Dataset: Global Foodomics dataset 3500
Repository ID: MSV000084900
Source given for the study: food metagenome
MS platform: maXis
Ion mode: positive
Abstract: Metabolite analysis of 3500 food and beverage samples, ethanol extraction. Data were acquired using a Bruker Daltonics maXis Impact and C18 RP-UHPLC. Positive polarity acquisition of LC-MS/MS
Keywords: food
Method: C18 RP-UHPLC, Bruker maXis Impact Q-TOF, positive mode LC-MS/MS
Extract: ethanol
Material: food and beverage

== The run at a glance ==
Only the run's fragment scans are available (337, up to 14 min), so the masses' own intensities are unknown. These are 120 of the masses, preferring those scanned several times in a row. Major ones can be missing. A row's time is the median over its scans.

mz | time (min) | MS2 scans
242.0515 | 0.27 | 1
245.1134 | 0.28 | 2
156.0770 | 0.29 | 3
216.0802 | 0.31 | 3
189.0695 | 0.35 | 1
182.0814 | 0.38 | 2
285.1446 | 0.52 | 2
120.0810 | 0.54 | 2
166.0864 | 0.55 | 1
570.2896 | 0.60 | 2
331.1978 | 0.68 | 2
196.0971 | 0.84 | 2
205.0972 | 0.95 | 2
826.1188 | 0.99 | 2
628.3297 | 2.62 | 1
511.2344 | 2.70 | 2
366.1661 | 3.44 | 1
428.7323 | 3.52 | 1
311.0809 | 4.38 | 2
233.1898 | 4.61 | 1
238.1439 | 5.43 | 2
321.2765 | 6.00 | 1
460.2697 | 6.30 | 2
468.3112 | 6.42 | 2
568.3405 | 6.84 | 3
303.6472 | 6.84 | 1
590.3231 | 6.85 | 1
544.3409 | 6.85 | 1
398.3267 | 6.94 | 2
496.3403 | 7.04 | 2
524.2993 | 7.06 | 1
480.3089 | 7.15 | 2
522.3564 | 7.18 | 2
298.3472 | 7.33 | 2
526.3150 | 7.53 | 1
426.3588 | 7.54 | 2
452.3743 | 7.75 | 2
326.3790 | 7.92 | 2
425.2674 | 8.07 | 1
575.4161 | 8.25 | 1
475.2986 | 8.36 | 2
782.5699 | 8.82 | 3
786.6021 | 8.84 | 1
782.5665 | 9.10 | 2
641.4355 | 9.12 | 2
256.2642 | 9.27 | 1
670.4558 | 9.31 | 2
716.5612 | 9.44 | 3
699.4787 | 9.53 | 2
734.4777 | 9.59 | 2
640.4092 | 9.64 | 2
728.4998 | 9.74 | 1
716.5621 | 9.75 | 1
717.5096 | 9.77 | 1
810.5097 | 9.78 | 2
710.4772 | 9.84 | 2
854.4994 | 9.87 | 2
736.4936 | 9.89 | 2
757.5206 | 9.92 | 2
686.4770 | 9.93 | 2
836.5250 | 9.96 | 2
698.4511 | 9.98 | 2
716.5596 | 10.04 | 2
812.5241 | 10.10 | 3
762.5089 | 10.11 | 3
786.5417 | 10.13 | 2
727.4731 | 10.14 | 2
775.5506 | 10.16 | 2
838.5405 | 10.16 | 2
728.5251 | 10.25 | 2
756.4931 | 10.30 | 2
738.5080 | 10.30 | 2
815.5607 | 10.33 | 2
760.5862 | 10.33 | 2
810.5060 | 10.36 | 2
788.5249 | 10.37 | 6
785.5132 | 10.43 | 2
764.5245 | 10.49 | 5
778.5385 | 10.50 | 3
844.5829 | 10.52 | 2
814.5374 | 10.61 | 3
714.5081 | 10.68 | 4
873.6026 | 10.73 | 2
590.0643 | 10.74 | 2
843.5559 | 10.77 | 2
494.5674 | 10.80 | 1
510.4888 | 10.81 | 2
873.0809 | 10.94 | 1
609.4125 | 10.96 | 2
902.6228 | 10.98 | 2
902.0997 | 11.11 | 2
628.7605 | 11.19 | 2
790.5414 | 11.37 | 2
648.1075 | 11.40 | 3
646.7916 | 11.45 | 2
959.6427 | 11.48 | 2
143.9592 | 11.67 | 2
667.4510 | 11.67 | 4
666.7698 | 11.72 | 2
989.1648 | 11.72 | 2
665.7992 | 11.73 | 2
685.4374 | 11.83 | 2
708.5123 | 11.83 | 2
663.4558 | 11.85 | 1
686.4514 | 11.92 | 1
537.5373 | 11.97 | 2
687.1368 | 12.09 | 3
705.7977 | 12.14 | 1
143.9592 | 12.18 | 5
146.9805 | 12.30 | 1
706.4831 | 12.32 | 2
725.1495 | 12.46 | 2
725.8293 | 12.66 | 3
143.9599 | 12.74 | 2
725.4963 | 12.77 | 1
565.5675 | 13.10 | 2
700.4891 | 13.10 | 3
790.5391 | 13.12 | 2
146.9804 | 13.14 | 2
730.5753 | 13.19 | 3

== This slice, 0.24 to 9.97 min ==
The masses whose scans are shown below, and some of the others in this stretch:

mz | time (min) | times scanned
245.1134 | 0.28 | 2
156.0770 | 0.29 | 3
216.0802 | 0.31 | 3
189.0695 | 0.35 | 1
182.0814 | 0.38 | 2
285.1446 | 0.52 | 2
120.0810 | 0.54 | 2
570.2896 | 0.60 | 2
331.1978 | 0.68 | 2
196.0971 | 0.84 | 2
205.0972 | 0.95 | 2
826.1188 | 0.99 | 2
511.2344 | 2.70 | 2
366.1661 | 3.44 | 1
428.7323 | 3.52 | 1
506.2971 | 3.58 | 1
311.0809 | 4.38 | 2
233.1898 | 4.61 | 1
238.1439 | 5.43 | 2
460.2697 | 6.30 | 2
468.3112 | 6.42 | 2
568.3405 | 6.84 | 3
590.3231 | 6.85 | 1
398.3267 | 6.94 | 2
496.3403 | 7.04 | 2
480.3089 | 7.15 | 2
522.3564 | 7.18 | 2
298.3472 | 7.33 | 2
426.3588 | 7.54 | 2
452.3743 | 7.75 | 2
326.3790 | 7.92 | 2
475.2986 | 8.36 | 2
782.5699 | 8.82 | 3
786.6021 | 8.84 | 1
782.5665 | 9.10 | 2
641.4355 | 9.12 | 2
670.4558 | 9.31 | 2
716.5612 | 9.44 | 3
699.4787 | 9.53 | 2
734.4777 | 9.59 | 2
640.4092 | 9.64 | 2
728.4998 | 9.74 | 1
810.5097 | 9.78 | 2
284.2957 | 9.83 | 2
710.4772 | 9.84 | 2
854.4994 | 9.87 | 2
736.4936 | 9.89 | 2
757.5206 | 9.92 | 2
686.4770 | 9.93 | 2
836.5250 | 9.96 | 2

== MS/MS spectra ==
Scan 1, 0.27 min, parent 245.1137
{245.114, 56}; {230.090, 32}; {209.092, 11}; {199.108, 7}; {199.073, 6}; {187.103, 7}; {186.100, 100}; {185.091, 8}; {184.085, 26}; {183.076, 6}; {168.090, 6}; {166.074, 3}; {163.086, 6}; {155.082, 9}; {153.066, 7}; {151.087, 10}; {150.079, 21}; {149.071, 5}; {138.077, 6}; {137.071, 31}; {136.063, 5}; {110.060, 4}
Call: [M+H]+ of C10H16N2O5, probably Palythine, COC1=C(NCC(=O)O)CC(O)(CO)CC1=N. Class: Carboxylic acids and derivatives.
Structure candidates for C10H16N2O5 [M+H]+, most likely first: Palythine, COC1=C(NCC(=O)O)CC(O)(CO)CC1=N, p=0.81 | none of these, p=0.19
Peak formulas, by exact mass: 245.114 precursor | 230.090 C9H14N2O5+• | 209.092 C10H13N2O3+ loss of 2 H2O | 199.108 C9H15N2O3+ loss of CH2O2 | 184.085 C8H12N2O3+• | 183.076 C8H11N2O3+ loss of C2H6O2 | 155.082 C7H11N2O2+ loss of C3H6O3 | 153.066 C7H9N2O2+ loss of C3H8O3 | 151.087 C8H11N2O+ loss of C2H6O4 | 150.079 C8H10N2O+• | 149.071 C8H9N2O+ | 137.071 C7H9N2O+

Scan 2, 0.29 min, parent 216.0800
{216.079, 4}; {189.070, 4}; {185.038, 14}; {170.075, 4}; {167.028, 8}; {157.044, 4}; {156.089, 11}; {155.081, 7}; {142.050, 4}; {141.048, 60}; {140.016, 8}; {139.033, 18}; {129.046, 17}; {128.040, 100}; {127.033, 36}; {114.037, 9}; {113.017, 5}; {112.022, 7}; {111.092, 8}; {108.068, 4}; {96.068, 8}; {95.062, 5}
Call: C8H14N3O2S+; most likely C8H13N3O2S as [M+H]+. No structure assigned. Class: Carboxylic acids and derivatives.
Structure candidates for C8H13N3O2S [M+H]+, most likely first: Ovothiol B, CNC(Cc1c(S)ncn1C)C(=O)O, p=0.56 | none of these, p=0.44
Peak formulas, by exact mass: 216.079 precursor | 185.038 C7H9N2O2S+ loss of CH5N | 170.075 C7H12N3S+ loss of CH2O2 | 167.028 C7H7N2OS+ | 155.081 C7H11N2O2+ loss of CH3NS | 141.048 C6H9N2S+ loss of C2H5NO2 | 139.033 C6H7N2S+ loss of C2H7NO2 | 127.033 C5H7N2S+ loss of C3H7NO2 | 114.037 C5H8NS+ | 113.017 C4H5N2S+ | 112.022 C5H6NS+ | 111.092 C6H11N2+

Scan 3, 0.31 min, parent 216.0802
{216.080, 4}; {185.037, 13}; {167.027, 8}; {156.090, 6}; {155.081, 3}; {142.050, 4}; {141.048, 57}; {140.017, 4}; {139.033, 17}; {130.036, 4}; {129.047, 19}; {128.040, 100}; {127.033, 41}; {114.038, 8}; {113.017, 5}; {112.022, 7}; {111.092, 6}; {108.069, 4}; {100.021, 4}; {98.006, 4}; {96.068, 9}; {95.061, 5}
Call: C8H14N3O2S+; most likely C8H13N3O2S as [M+H]+. No structure assigned. Class: Carboxylic acids and derivatives.
Structure candidates for C8H13N3O2S [M+H]+, most likely first: Ovothiol B, CNC(Cc1c(S)ncn1C)C(=O)O, p=0.56 | none of these, p=0.44
Peak formulas, by exact mass: 216.080 precursor | 185.037 C7H9N2O2S+ loss of CH5N | 167.027 C7H7N2OS+ | 141.048 C6H9N2S+ loss of C2H5NO2 | 139.033 C6H7N2S+ loss of C2H7NO2 | 127.033 C5H7N2S+ loss of C3H7NO2 | 114.038 C5H8NS+ | 113.017 C4H5N2S+ | 112.022 C5H6NS+ | 111.092 C6H11N2+ | 95.061 C5H7N2+

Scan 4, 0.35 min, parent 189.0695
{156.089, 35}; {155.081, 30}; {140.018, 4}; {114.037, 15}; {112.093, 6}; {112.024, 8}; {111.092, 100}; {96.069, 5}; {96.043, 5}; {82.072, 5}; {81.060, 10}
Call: Tentative composition C7H13N2O2S+.
Peak formulas, by exact mass: 155.081 C7H11N2O2+ loss of H2S | 140.018 C6H6NOS+ | 114.037 C5H8NS+ loss of C2H5NO2 | 111.092 C6H11N2+ loss of CH2O2S

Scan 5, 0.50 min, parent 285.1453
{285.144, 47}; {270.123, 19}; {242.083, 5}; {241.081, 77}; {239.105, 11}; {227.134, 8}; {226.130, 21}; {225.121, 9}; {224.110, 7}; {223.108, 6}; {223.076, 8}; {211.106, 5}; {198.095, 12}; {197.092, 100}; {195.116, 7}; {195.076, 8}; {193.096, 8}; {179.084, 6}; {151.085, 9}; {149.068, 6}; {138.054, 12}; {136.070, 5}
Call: [M+H]+ of C13H20N2O5, probably Palythene, CC=CNC1=C(OC)C(=NCC(=O)O)CC(O)(CO)C1. Class: Carboxylic acids and derivatives. A better scan would help confirm this.
Structure candidates for C13H20N2O5 [M+H]+, most likely first: Palythene, CC=CNC1=C(OC)C(=NCC(=O)O)CC(O)(CO)C1, p=0.72 | none of these, p=0.28
Peak formulas, by exact mass: 285.144 precursor | 270.123 C12H18N2O5+• | 223.108 C11H15N2O3+ loss of C2H6O2 | 197.092 C9H13N2O3+ loss of C4H8O2 | 195.076 C9H11N2O3+ loss of C4H10O2 | 138.054 C7H8NO2+

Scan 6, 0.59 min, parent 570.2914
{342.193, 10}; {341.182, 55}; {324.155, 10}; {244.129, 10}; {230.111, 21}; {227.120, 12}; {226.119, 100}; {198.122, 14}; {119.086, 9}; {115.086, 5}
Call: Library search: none. No formula scored well. Small ions: 119.086 C9H11+, 115.086 C5H11N2O+.

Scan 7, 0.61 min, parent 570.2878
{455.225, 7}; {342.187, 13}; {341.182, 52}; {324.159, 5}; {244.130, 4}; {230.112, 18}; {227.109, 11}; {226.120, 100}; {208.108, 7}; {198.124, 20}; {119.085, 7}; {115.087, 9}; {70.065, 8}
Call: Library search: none. No formula scored well. Small ions: 115.087 C5H11N2O+, 70.065 C4H8N+.

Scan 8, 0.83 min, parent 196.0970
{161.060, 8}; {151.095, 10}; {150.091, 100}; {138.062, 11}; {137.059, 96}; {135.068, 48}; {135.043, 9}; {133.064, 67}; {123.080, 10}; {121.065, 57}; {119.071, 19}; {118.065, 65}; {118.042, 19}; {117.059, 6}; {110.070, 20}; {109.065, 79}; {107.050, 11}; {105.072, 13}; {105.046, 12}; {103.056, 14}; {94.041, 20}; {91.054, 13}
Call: [M+H]+ of C10H13NO3, probably 2-amino-3-(4-methoxyphenyl)propanoic acid, COc1ccc(CC(N)C(=O)O)cc1. Class: Carboxylic acids and derivatives.
Structure candidates for C10H13NO3 [M+H]+, most likely first: 2-amino-3-(4-methoxyphenyl)propanoic acid, COc1ccc(CC(N)C(=O)O)cc1, p=0.72 | none of these, p=0.28
Peak formulas, by exact mass: 161.060 C10H9O2+ loss of H2O + NH3 | 150.091 C9H12NO+ loss of CH2O2 | 137.059 C8H9O2+ loss of C2H5NO | 135.068 C8H9NO+• | 133.064 C9H9O+ loss of CH5NO2 | 123.080 C8H11O+ (piece *Cc1ccc(OC)cc1) | 121.065 C8H9O+ methoxybenzyl | 118.065 C8H8N+ loss of C2H6O3 | 118.042 C8H6O+• | 109.065 C7H9O+ (piece *c1ccc(OC)cc1) | 94.041 C6H6O+• | 91.054 C7H7+ benzyl/tropylium

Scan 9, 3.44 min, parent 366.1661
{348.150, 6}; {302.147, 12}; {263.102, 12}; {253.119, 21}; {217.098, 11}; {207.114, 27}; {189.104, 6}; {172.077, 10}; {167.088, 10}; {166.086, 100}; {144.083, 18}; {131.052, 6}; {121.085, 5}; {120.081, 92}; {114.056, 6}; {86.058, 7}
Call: C17H24N3O6+; most likely C17H23N3O6 as [M+H]+. No structure assigned. Class: Carboxylic acids and derivatives.
Structure candidates for C17H23N3O6 [M+H]+, most likely first: Glu-Ala-Phe, CC(NC(=O)C(N)CCC(=O)O)C(=O)NC(Cc1ccccc1)C(=O)O, p=0.08 | Ala-Glu-Phe, CC(N)C(=O)NC(CCC(=O)O)C(=O)NC(Cc1ccccc1)C(=O)O, p=0.06 | CC(NC(=O)CCC(N)C(=O)O)C(=O)NC(Cc1ccccc1)C(=O)O (in silico), p=0.03 | none of these, p=0.83
Peak formulas, by exact mass: 302.147 C13H22N2O6+• | 263.102 C13H15N2O4+ | 253.119 C12H17N2O4+ | 217.098 C12H13N2O2+ | 207.114 C11H15N2O2+ | 189.104 C11H13N2O+ | 166.086 C9H12NO2+ | 120.081 C8H10N+

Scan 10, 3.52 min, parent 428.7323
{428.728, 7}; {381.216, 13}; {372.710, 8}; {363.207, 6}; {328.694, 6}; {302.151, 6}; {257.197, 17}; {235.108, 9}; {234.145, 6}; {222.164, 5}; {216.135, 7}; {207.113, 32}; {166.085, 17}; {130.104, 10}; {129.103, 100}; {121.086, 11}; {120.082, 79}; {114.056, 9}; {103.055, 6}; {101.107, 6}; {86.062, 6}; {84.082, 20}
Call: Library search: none. No formula scored well. Small ions: 129.103 C6H13N2O+, 120.082 C8H10N+, 114.056 C5H8NO2+, 103.055 C8H7+, 101.107 C5H13N2+.

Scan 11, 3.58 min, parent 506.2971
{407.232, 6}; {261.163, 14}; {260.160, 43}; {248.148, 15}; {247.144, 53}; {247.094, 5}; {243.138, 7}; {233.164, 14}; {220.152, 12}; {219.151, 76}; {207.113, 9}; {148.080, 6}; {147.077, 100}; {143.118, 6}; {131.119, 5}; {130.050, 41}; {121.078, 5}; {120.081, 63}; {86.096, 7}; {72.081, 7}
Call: C25H40N5O6+; most likely C25H39N5O6 as [M+H]+. No structure assigned.
Peak formulas, by exact mass: 260.160 C11H22N3O4+ | 247.144 C14H19N2O2+ | 247.094 C9H15N2O6+ | 243.138 C16H19O2+ | 233.164 C14H21N2O+ | 219.151 C13H19N2O+ | 207.113 C11H15N2O2+ | 147.077 C5H11N2O3+ | 143.118 C7H15N2O+ | 131.119 C6H15N2O+ | 130.050 C5H8NO3+ | 120.081 C8H10N+ | 86.096 C5H12N+ | 72.081 C4H10N+

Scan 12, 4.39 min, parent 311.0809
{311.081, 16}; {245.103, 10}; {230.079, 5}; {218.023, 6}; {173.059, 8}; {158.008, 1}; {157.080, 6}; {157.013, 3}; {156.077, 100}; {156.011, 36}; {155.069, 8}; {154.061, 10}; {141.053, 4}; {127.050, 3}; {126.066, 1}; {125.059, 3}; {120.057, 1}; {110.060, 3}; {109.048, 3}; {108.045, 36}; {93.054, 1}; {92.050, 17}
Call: [M+H]+ of C12H14N4O4S, probably Sulfadimethoxine, COc1cc(NS(=O)(=O)c2ccc(N)cc2)nc(OC)n1. Class: Benzene and substituted derivatives.
Structure candidates for C12H14N4O4S [M+H]+, most likely first: Sulfadimethoxine, COc1cc(NS(=O)(=O)c2ccc(N)cc2)nc(OC)n1, p=0.79 | sulphamoprine, COc1cc(OC)nc(NS(=O)(=O)c2ccc(N)cc2)n1, p=0.09 | Sulfadoxine, COc1ncnc(NS(=O)(=O)c2ccc(N)cc2)c1OC, p=0.05 | none of these, p=0.07
Peak formulas, by exact mass: 311.081 precursor | 245.103 C12H13N4O2+ loss of H2O2S | 218.023 C6H8N3O4S+ (piece *S(=O)(=O)Nc1cc(OC)nc(OC)n1) | 156.077 C6H10N3O2+ (piece *Nc1cc(OC)nc(OC)n1) | 156.011 C6H6NO2S+ (piece *S(=O)(=O)c1ccc(N)cc1) | 154.061 C6H8N3O2+ (piece *Nc1cc(OC)nc(OC)n1) | 108.045 C6H6NO+ | 92.050 C6H6N+ (piece *c1ccc(N)cc1)

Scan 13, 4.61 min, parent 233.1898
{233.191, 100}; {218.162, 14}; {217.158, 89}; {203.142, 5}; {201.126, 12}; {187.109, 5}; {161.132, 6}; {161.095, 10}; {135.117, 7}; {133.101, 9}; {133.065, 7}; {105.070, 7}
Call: C16H25O+; most likely C16H24O as [M+H]+. No structure assigned.
Structure candidates for C16H24O [M+H]+, most likely first: 1-(3,5-ditert-butylphenyl)ethanone, CC(=O)c1cc(C(C)(C)C)cc(C(C)(C)C)c1, p=0.10 | none of these, p=0.90
Peak formulas, by exact mass: 233.191 precursor | 217.158 C15H21O+ loss of CH4 | 161.132 C12H17+ loss of C4H8O | 135.117 C10H15+ loss of C6H10O | 133.101 C10H13+ | 133.065 C9H9O+ | 105.070 C8H9+

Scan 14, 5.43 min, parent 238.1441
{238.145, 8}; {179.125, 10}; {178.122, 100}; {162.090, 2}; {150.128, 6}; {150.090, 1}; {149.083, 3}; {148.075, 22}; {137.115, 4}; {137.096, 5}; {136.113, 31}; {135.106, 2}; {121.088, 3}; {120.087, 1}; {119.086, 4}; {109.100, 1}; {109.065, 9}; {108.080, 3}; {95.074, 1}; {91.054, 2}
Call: C13H20NO3+; most likely C13H19NO3 as [M+H]+. No structure assigned.
Peak formulas, by exact mass: 238.145 precursor | 178.122 C11H16NO+ loss of C2H4O2 | 150.128 C10H16N+ loss of C3H4O3 | 148.075 C9H10NO+ loss of C4H10O2 | 137.096 C9H13O+ | 136.113 C9H14N+ | 119.086 C9H11+ | 109.065 C7H9O+

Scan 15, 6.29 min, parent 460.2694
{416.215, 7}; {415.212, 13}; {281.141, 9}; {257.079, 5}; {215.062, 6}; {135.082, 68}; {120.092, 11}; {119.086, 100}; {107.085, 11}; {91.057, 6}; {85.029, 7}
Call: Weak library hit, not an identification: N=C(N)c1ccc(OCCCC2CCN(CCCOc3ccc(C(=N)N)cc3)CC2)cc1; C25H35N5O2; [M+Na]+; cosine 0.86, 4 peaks. No formula scored well. Losses from the precursor: C2H7N to 415.212. Small ions: 135.082 C9H11O+, 119.086 C9H11+, 85.029 C4H5O2+.

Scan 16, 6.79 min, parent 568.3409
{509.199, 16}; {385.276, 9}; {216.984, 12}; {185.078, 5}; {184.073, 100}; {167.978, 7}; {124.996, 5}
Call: C30H51NO7P+; most likely C30H50NO7P as [M+H]+. No structure assigned. Class: Glycerophospholipids.
Peak formulas, by exact mass: 184.073 C5H15NO4P+

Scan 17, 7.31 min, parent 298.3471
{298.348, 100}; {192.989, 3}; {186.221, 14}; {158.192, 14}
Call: The ion is C20H44N+.

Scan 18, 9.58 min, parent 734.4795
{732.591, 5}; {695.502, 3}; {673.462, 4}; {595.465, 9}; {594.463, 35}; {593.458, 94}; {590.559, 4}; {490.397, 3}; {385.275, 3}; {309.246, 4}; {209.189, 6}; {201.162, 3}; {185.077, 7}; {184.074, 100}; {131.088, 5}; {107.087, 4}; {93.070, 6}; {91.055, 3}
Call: The ion is C41H69NO8P+. Class: Glycerophospholipids.
Peak formulas, by exact mass: 673.462 C40H66O6P+ loss of CH3NO2 | 593.458 C39H61O4+ | 209.189 C14H25O+ | 184.074 C5H15NO4P+ | 93.070 C7H9+

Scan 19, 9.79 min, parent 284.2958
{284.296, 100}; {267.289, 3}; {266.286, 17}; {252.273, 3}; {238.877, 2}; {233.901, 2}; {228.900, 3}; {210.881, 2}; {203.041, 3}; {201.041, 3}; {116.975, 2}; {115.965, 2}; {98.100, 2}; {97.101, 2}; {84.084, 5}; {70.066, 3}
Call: The ion is C18H38NO+. A better scan would help confirm this.

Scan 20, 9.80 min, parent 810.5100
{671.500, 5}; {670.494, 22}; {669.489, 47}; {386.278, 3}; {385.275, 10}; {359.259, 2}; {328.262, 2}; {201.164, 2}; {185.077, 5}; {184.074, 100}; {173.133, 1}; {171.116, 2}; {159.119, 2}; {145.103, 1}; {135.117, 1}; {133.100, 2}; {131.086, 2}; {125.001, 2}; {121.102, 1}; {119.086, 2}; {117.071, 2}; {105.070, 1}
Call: Tentative composition C47H73NO8P+. Class: Glycerophospholipids.
Peak formulas, by exact mass: 669.489 C45H65O4+ | 385.275 C25H37O3+ | 184.074 C5H15NO4P+

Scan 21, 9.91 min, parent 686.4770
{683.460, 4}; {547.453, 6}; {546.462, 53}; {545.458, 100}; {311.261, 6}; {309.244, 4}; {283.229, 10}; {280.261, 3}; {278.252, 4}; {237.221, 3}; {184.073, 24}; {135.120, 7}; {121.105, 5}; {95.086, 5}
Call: Tentative composition C37H69NO8P+. Class: Glycerophospholipids.
Peak formulas, by exact mass: 545.458 C35H61O4+ | 309.244 C19H33O3+ | 283.229 C17H31O3+ | 184.073 C5H15NO4P+ | 95.086 C7H11+

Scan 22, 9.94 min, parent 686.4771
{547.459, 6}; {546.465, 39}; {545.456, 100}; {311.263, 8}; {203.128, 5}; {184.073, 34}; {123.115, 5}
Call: Tentative composition C37H69NO8P+. Class: Glycerophospholipids.
Peak formulas, by exact mass: 546.465 C31H65NO4P+ | 545.456 C35H61O4+ | 203.128 C10H19O4+ | 184.073 C5H15NO4P+

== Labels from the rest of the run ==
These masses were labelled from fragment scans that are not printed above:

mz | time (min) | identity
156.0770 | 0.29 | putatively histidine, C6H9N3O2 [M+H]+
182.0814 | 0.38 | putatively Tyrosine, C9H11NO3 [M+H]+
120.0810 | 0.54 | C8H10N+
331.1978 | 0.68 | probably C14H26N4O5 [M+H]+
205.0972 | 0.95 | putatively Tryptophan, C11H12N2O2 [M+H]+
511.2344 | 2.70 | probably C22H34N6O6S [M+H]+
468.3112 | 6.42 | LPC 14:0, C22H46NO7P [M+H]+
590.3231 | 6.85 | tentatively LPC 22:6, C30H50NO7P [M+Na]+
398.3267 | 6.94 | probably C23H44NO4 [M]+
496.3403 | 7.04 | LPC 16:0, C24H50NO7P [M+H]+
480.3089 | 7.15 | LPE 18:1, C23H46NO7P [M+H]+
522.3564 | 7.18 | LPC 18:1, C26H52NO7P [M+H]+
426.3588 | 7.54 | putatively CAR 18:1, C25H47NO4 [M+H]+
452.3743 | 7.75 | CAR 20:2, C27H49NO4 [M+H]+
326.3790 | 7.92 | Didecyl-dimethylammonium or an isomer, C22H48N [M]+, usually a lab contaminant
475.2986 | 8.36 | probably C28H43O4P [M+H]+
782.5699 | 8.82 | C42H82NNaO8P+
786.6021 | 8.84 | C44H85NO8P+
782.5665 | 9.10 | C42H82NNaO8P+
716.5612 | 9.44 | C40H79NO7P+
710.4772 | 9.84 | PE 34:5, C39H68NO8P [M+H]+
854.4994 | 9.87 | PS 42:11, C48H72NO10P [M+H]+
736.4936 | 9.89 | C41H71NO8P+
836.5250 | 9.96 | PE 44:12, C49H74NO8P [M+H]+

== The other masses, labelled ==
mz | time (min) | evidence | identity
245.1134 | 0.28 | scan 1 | likely Palythine, C10H16N2O5 [M+H]+
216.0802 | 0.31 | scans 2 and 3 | probably C8H13N3O2S [M+H]+
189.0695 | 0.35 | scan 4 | tentatively C7H13N2O2S+
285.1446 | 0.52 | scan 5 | likely Palythene, C13H20N2O5 [M+H]+
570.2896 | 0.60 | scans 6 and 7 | unknown
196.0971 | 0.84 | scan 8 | likely 2-amino-3-(4-methoxyphenyl)propanoic acid, C10H13NO3 [M+H]+
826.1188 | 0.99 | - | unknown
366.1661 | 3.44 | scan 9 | probably C17H23N3O6 [M+H]+
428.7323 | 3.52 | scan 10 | unknown
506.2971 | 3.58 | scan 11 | probably C25H39N5O6 [M+H]+
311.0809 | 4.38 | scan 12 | likely Sulfadimethoxine, C12H14N4O4S [M+H]+, often an added standard
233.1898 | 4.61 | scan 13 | probably C16H24O [M+H]+
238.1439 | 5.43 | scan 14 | probably C13H19NO3 [M+H]+
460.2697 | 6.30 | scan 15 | unknown
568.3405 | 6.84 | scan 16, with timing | probably [M+H]+ of the molecule that gives 590.3231 (tentatively LPC 22:6)
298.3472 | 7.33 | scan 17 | probably C20H44N+
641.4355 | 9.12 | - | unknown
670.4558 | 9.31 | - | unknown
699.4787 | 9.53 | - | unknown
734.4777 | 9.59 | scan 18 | C41H69NO8P+
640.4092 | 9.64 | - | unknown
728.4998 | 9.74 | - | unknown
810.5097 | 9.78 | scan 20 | tentatively C47H73NO8P+
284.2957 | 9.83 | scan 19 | probably C18H38NO+
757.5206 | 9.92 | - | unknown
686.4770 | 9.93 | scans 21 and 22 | tentatively C37H69NO8P+

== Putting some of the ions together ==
- At 6.85 min, 2 masses probably come from one molecule, tentatively LPC 22:6 (C30H50NO7P): 590.3231 [M+Na]+ and 568.3405 [M+H]+.